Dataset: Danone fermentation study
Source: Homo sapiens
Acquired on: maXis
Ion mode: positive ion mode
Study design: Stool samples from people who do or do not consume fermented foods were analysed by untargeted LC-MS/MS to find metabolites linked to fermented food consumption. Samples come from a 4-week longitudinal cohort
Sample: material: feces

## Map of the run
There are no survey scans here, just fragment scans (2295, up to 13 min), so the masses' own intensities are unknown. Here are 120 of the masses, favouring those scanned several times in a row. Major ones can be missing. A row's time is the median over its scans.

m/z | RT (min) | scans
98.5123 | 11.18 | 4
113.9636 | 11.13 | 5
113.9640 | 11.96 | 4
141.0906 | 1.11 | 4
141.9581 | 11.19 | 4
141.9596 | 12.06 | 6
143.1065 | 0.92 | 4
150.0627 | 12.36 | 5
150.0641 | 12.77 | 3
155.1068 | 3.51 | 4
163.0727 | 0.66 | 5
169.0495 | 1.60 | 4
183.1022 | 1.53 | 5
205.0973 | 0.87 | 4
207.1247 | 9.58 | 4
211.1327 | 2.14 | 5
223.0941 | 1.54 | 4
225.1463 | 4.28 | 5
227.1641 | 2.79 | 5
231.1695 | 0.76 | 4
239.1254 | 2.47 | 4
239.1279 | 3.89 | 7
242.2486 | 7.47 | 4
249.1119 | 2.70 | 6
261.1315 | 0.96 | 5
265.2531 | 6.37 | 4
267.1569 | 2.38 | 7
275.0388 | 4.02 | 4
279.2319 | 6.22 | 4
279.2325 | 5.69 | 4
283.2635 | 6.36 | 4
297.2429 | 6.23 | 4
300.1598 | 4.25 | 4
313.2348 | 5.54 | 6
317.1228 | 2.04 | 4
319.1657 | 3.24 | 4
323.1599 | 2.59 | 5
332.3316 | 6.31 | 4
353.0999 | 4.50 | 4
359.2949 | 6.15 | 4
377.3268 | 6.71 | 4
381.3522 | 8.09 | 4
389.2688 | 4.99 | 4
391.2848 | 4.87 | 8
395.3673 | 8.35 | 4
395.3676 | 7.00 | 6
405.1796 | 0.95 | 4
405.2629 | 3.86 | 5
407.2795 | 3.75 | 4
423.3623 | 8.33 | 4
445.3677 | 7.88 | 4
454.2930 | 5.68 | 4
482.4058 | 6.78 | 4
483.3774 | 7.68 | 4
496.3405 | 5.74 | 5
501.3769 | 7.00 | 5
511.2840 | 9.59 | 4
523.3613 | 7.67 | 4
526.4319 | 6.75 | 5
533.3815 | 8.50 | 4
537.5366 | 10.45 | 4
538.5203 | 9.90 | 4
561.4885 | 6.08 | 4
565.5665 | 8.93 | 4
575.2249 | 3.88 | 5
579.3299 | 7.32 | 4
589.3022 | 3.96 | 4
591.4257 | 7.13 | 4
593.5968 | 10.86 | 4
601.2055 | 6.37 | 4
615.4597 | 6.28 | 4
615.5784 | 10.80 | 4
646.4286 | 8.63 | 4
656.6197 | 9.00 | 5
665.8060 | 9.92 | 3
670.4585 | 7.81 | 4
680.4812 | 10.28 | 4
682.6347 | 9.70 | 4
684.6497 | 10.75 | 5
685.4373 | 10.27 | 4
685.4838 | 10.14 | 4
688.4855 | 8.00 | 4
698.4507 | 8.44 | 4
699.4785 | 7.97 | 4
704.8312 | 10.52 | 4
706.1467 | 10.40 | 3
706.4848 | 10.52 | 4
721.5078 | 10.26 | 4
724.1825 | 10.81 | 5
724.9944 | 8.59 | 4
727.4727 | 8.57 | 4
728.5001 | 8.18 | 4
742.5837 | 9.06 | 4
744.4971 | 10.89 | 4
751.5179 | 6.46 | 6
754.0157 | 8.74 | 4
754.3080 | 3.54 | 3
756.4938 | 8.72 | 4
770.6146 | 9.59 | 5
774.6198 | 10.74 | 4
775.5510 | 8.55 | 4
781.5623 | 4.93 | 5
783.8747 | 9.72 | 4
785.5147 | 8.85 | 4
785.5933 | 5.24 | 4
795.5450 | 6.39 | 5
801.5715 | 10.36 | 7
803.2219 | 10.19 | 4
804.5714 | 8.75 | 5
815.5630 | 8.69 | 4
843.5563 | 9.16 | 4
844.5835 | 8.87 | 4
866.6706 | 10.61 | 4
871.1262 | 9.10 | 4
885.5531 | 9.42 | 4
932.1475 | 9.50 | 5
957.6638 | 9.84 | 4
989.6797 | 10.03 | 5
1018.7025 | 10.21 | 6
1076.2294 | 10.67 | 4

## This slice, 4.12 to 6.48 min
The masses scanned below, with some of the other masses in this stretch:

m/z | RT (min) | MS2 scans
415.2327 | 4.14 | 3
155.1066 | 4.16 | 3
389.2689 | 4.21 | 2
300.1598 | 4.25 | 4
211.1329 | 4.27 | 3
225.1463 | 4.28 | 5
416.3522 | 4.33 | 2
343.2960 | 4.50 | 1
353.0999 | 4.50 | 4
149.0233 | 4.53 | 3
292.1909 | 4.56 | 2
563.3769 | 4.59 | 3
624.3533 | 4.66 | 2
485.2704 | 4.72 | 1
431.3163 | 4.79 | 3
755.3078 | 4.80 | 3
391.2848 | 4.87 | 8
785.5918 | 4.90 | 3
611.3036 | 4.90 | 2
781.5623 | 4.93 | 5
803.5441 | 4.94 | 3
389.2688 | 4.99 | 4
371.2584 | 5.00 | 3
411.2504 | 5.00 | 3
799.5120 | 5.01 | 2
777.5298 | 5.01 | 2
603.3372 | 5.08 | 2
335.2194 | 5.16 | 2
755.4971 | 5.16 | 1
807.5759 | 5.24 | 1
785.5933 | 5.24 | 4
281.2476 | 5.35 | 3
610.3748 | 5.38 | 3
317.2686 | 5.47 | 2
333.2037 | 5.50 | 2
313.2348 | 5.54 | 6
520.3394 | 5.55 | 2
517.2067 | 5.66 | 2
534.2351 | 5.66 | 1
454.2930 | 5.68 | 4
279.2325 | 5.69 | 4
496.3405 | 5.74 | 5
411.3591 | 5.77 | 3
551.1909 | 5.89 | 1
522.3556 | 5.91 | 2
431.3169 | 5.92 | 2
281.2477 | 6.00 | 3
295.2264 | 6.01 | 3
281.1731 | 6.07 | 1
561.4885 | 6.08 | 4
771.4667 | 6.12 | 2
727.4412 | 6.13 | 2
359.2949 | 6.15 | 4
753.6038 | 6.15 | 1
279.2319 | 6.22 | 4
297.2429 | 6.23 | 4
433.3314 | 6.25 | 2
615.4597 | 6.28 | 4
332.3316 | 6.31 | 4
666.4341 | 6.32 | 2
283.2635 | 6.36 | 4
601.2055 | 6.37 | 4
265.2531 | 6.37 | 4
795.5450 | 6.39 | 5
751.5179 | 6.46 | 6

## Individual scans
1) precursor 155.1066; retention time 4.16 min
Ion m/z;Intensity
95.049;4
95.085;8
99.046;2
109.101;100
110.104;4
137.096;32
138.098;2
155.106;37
C9H15O2+; most likely C9H14O2 as [M+H]+. No structure assigned. Confidence 0.98.
Ranked candidates for C9H14O2 [M+H]+:
2-nonen-4-olide, CCCCCC1C=CC(=O)O1: 43%
2-butan-2-yl-2,3-dihydropyran-6-one, CCC(C)C1CC=CC(=O)O1: 5%
2-butyl-3-methyl-2H-furan-5-one, CCCCC1OC(=O)C=C1C: 3%
not listed: 49%
Peak assignments:
95.085 C7H11+ (loss of C2H4O2)
109.101 C8H13+ (loss of CH2O2)
137.096 C9H13O+ (loss of H2O)
155.106 C9H15O2+ precursor

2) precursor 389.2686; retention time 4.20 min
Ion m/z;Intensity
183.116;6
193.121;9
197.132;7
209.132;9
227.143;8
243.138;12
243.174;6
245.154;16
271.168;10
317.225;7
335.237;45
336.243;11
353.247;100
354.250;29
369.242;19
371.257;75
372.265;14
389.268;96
The ion is C24H37O4+. Confidence 1.00.
Peak assignments:
183.116 C14H15+
193.121 C12H17O2+
197.132 C15H17+
209.132 C16H17+
227.143 C16H19O+
243.138 C16H19O2+
243.174 C17H23O+
245.154 C16H21O2+
335.237 C24H31O+ (loss of 3 H2O)
353.247 C24H33O2+ (loss of 2 H2O)
371.257 C24H35O3+ (loss of H2O)
372.265 C24H36O3+•
389.268 C24H37O4+ precursor

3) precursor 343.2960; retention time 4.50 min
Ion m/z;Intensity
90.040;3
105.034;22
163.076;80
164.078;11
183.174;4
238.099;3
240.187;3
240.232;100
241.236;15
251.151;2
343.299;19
The ion is C19H39N2O3+. Confidence 1.00. Class: Carboxylic acids and derivatives.
Peak assignments:
105.034 C7H5O+
163.076 C10H11O2+
183.174 C12H23O+
240.232 C15H30NO+
343.299 C19H39N2O3+ precursor

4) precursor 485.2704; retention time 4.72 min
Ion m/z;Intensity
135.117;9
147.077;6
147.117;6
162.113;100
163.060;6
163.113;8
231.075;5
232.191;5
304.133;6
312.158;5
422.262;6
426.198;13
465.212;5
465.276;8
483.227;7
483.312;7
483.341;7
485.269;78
Neutral losses: C3H9N to 426.198. Fragments with one fitting formula: 163.060 C6H11O5+, 162.113 C7H16NO3+, 147.117 C11H15+, 147.077 C5H11N2O3+, 135.117 C10H15+.

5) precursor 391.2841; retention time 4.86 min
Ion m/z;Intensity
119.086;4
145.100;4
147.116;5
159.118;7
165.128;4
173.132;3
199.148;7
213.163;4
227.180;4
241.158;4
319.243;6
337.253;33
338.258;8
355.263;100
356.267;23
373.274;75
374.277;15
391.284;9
The ion is C24H39O4+. Confidence 1.00. Class: Steroids and steroid derivatives. May be an in-source fragment.
Peak assignments:
145.100 C11H13+
147.116 C11H15+
165.128 C11H17O+
199.148 C15H19+
213.163 C16H21+
319.243 C24H31+
337.253 C24H33O+ (loss of 3 H2O)
355.263 C24H35O2+ (loss of 2 H2O)
373.274 C24H37O3+ (loss of H2O)
391.284 C24H39O4+ precursor

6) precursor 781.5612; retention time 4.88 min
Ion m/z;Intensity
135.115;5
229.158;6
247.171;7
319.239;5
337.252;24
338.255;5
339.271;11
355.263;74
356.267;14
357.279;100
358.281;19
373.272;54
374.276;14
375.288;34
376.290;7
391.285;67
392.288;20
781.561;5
The ion is C48H77O8+. Confidence 1.00.
Peak assignments:
337.252 C24H33O+
355.263 C24H35O2+
357.279 C24H37O2+
375.288 C24H39O3+
391.285 C24H39O4+
781.561 C48H77O8+ precursor

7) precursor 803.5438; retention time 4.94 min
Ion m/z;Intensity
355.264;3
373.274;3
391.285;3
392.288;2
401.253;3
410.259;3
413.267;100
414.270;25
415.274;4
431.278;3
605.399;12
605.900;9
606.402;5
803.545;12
The ion is C48H76NaO8+. Confidence 1.00. Class: Steroids and steroid derivatives.
Peak assignments:
413.267 C24H38NaO4+
803.545 C48H76NaO8+ precursor

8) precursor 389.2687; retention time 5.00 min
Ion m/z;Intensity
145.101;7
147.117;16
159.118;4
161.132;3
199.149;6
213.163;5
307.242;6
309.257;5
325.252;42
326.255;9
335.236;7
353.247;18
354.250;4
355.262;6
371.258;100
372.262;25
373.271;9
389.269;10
The ion is C24H37O4+. Confidence 1.00. Class: Steroids and steroid derivatives.
Peak assignments:
145.101 C11H13+
147.117 C11H15+
199.149 C15H19+
213.163 C16H21+
307.242 C23H31+
309.257 C23H33+ (loss of CH4O4)
325.252 C23H33O+ (loss of CH2O2 + H2O)
335.236 C24H31O+ (loss of 3 H2O)
353.247 C24H33O2+ (loss of 2 H2O)
371.258 C24H35O3+ (loss of H2O)
389.269 C24H37O4+ precursor

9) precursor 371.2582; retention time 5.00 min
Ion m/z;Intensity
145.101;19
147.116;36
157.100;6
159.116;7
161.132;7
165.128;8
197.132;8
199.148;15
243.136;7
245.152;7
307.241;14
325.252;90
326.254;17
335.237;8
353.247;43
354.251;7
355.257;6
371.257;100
The ion is C24H35O3+. Confidence 1.00.
Peak assignments:
145.101 C11H13+
147.116 C11H15+
159.116 C12H15+
161.132 C12H17+
165.128 C11H17O+
197.132 C15H17+
199.148 C15H19+
307.241 C23H31+ (loss of CH2O2 + H2O)
325.252 C23H33O+ (loss of CH2O2)
335.237 C24H31O+ (loss of 2 H2O)
353.247 C24H33O2+ (loss of H2O)
371.257 C24H35O3+ precursor

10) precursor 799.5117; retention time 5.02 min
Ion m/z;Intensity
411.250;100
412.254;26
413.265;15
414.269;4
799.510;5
The ion is C48H72NaO8+. Confidence 1.00. Class: Steroids and steroid derivatives.
Peak assignments:
411.250 C24H36NaO4+
413.265 C24H38NaO4+
799.510 C48H72NaO8+ precursor

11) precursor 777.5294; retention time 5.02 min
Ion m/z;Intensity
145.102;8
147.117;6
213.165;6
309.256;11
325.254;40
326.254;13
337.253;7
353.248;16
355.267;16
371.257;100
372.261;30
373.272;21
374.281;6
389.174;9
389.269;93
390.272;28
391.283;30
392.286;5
The ion is C48H73O8+. Confidence 1.00. Class: Steroids and steroid derivatives.
Peak assignments:
147.117 C11H15+
337.253 C24H33O+
353.248 C24H33O2+
371.257 C24H35O3+
373.272 C24H37O3+
389.174 C25H25O4+
389.269 C24H37O4+
391.283 C24H39O4+

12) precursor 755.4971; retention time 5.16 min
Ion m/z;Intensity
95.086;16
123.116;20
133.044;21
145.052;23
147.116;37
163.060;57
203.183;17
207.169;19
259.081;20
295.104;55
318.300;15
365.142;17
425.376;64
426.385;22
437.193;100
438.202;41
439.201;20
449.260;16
Fragments with one fitting formula: 163.060 C6H11O5+, 147.116 C11H15+, 123.116 C9H15+. Commonly read as 163.060 (hexose oxonium), though other structures fit.

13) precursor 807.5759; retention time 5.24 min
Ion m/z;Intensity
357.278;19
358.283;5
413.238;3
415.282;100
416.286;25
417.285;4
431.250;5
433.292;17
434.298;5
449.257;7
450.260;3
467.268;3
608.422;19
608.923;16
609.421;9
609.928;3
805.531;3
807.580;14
The ion is C48H80NaO8+. Confidence 1.00. Class: Steroids and steroid derivatives.
Peak assignments:
357.278 C24H37O2+
415.282 C24H40NaO4+
433.292 C24H42NaO5+
807.580 C48H80NaO8+ precursor

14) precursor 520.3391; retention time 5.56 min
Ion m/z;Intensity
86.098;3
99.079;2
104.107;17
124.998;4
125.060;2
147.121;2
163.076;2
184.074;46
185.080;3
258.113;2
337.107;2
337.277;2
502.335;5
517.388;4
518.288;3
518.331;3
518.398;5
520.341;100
Fragments are those of a lysophosphatidylcholine. Mass fits LPC 18:2, C26H50NO7P, as [M+H]+. The chain is known only by its carbons and double bonds.
Peak assignments:
104.107 C5H14NO+
163.076 C10H11O2+
184.074 C5H15NO4P+
185.080 C9H13O4+
520.341 C26H51NO7P+ precursor

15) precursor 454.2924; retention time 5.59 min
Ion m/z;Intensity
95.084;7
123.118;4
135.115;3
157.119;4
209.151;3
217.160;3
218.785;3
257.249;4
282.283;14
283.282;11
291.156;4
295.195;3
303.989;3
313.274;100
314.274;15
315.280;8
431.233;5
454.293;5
lysophosphatidylethanolamine; LPE 16:0; C21H44NO7P; [M+H]+.
Peak assignments:
313.274 C19H37O3+
454.293 C21H45NO7P+ precursor

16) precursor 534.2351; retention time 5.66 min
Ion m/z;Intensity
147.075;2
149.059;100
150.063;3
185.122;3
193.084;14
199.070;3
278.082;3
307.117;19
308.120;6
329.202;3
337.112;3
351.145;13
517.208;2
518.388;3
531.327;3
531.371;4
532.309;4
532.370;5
Best formula C20H37N7O6P2 as [M+H]+; not identified further.

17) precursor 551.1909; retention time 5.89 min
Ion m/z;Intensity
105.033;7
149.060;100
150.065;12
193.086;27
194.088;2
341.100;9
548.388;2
C30H31O10+; most likely C30H30O10 as [M+H]+. No structure assigned. Confidence 0.98. Class: Benzene and substituted derivatives.
Ranked candidates for C30H30O10 [M+H]+:
O=C(OCCOCCOC(=O)c1ccccc1C(=O)OCCOCCOC(=O)c1ccccc1)c1ccccc1 (in silico): 22%
not listed: 78%
Peak assignments:
105.033 C7H5O+
149.060 C9H9O2+
193.086 C11H13O3+

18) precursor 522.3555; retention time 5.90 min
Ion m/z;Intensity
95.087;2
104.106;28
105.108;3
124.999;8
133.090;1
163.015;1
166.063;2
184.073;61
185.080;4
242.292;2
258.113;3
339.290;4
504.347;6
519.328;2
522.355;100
[M+H]+ of LPC 18:1, C26H52NO7P (rule-based lipid annotation).
Peak assignments:
104.106 C5H14NO+
124.999 C2H6O4P+
184.073 C5H15NO4P+
185.080 C9H13O4+
339.290 C21H39O3+
522.355 C26H53NO7P+ precursor

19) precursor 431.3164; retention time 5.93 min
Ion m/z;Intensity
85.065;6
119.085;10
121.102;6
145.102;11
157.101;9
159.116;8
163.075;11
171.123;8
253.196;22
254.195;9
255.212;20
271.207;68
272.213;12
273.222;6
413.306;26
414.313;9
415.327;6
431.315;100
The ion is C27H43O4+. Confidence 0.99.
Peak assignments:
85.065 C5H9O+
119.085 C9H11+
145.102 C11H13+
157.101 C12H13+
163.075 C10H11O2+
253.196 C19H25+
271.207 C19H27O+
273.222 C19H29O+
413.306 C27H41O3+ (loss of H2O)
414.313 C27H42O3+•
431.315 C27H43O4+ precursor

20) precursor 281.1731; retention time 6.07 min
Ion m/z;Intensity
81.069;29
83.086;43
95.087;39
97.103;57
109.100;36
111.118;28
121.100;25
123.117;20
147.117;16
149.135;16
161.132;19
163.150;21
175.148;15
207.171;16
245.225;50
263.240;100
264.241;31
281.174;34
The ion is C14H26NaO4+. This ion alone may not settle the call.

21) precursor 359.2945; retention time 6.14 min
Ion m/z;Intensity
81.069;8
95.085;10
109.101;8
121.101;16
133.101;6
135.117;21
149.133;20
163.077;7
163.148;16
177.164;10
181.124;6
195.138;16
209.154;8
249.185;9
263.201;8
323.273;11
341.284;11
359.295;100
The ion is C24H39O2+. Confidence 1.00. Class: Steroids and steroid derivatives.
Peak assignments:
81.069 C6H9+
95.085 C7H11+
109.101 C8H13+
121.101 C9H13+
133.101 C10H13+
135.117 C10H15+
149.133 C11H17+
163.148 C12H19+
177.164 C13H21+
195.138 C12H19O2+
209.154 C13H21O2+
249.185 C16H25O2+
263.201 C17H27O2+ (loss of C7H12)
323.273 C24H35+ (loss of 2 H2O)
341.284 C24H37O+ (loss of H2O)
359.295 C24H39O2+ precursor

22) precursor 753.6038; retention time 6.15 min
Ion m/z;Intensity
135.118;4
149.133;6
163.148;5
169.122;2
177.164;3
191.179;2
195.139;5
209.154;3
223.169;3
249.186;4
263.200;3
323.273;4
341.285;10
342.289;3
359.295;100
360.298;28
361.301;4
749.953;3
The ion is C48H81O6+. Confidence 1.00. Class: Steroids and steroid derivatives.
Peak assignments:
149.133 C11H17+
163.148 C12H19+
195.139 C12H19O2+
323.273 C24H35+
359.295 C24H39O2+

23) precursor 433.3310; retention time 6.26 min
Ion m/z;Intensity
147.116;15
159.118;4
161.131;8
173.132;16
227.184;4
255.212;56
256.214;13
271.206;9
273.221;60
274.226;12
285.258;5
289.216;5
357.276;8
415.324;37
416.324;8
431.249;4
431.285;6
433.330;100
C27H45O4+; most likely C27H44O4 as [M+H]+. No structure assigned. Confidence 0.94.
Peak assignments:
147.116 C11H15+
159.118 C12H15+
173.132 C13H17+
255.212 C19H27+
271.206 C19H27O+
273.221 C19H29O+
285.258 C21H33+
289.216 C19H29O2+
433.330 C27H45O4+ precursor

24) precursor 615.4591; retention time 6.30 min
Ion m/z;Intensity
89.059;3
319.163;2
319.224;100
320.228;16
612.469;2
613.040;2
The ion is C36H64NaO6+. Confidence 0.96. Class: Fatty Acyls.
Peak assignments:
319.224 C18H32NaO3+

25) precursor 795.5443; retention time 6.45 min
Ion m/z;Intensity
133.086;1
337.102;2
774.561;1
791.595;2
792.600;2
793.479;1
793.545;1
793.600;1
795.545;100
Tentative composition C39H80NaO14+. This ion alone may not settle the call.

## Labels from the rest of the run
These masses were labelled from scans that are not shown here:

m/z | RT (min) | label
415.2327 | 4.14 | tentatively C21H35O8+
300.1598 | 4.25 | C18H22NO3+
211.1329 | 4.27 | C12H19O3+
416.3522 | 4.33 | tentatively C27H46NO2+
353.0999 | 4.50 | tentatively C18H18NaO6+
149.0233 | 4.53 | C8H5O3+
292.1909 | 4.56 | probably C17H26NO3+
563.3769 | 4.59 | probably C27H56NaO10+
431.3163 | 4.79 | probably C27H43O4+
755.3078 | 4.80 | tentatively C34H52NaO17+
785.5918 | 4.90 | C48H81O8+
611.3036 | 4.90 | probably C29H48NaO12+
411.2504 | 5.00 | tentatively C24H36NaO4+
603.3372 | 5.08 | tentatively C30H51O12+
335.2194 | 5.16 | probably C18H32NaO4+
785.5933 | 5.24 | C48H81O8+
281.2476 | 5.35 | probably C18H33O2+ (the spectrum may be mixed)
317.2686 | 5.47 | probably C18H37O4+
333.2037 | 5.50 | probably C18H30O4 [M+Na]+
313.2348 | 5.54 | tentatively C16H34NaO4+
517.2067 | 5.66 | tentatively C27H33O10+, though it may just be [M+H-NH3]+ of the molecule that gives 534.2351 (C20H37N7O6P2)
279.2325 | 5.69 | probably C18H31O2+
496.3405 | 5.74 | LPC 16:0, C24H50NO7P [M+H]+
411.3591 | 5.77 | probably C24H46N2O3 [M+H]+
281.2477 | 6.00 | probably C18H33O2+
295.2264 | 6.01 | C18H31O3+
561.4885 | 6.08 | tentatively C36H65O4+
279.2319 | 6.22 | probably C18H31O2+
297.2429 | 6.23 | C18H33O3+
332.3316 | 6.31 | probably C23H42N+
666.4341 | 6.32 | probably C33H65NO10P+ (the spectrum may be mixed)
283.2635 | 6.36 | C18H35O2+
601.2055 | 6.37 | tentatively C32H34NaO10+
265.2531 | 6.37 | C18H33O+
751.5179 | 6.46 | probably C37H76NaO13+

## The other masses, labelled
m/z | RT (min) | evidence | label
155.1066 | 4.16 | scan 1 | probably C9H14O2 [M+H]+
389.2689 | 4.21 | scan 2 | C24H37O4+
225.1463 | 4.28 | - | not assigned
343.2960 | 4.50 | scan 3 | C19H39N2O3+
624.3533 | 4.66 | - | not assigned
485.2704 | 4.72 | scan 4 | not assigned
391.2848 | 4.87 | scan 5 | C24H39O4+
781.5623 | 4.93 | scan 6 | C48H77O8+
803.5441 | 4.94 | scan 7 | C48H76NaO8+
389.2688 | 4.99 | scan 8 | C24H37O4+
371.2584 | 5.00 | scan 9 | C24H35O3+
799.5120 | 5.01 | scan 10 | C48H72NaO8+
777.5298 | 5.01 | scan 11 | C48H73O8+
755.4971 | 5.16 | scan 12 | not assigned
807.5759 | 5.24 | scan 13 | C48H80NaO8+
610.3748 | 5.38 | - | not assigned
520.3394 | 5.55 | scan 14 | LPC 18:2, C26H50NO7P [M+H]+
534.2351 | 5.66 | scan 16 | probably C20H37N7O6P2 [M+H]+
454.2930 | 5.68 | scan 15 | LPE 16:0, C21H44NO7P [M+H]+
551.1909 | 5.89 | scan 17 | probably C30H30O10 [M+H]+
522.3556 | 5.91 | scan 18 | LPC 18:1, C26H52NO7P [M+H]+
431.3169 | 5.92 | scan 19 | C27H43O4+
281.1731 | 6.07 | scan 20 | probably C14H26NaO4+
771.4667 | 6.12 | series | likely a PEG-type polymer or detergent, in a series 44.026 Da apart in neutral mass
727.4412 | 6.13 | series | likely a PEG-type polymer or detergent, in a series 44.026 Da apart in neutral mass
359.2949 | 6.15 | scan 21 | C24H39O2+
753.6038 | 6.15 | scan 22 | C48H81O6+
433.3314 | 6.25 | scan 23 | probably C27H44O4 [M+H]+
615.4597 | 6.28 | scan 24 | C36H64NaO6+
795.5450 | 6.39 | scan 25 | tentatively C39H80NaO14+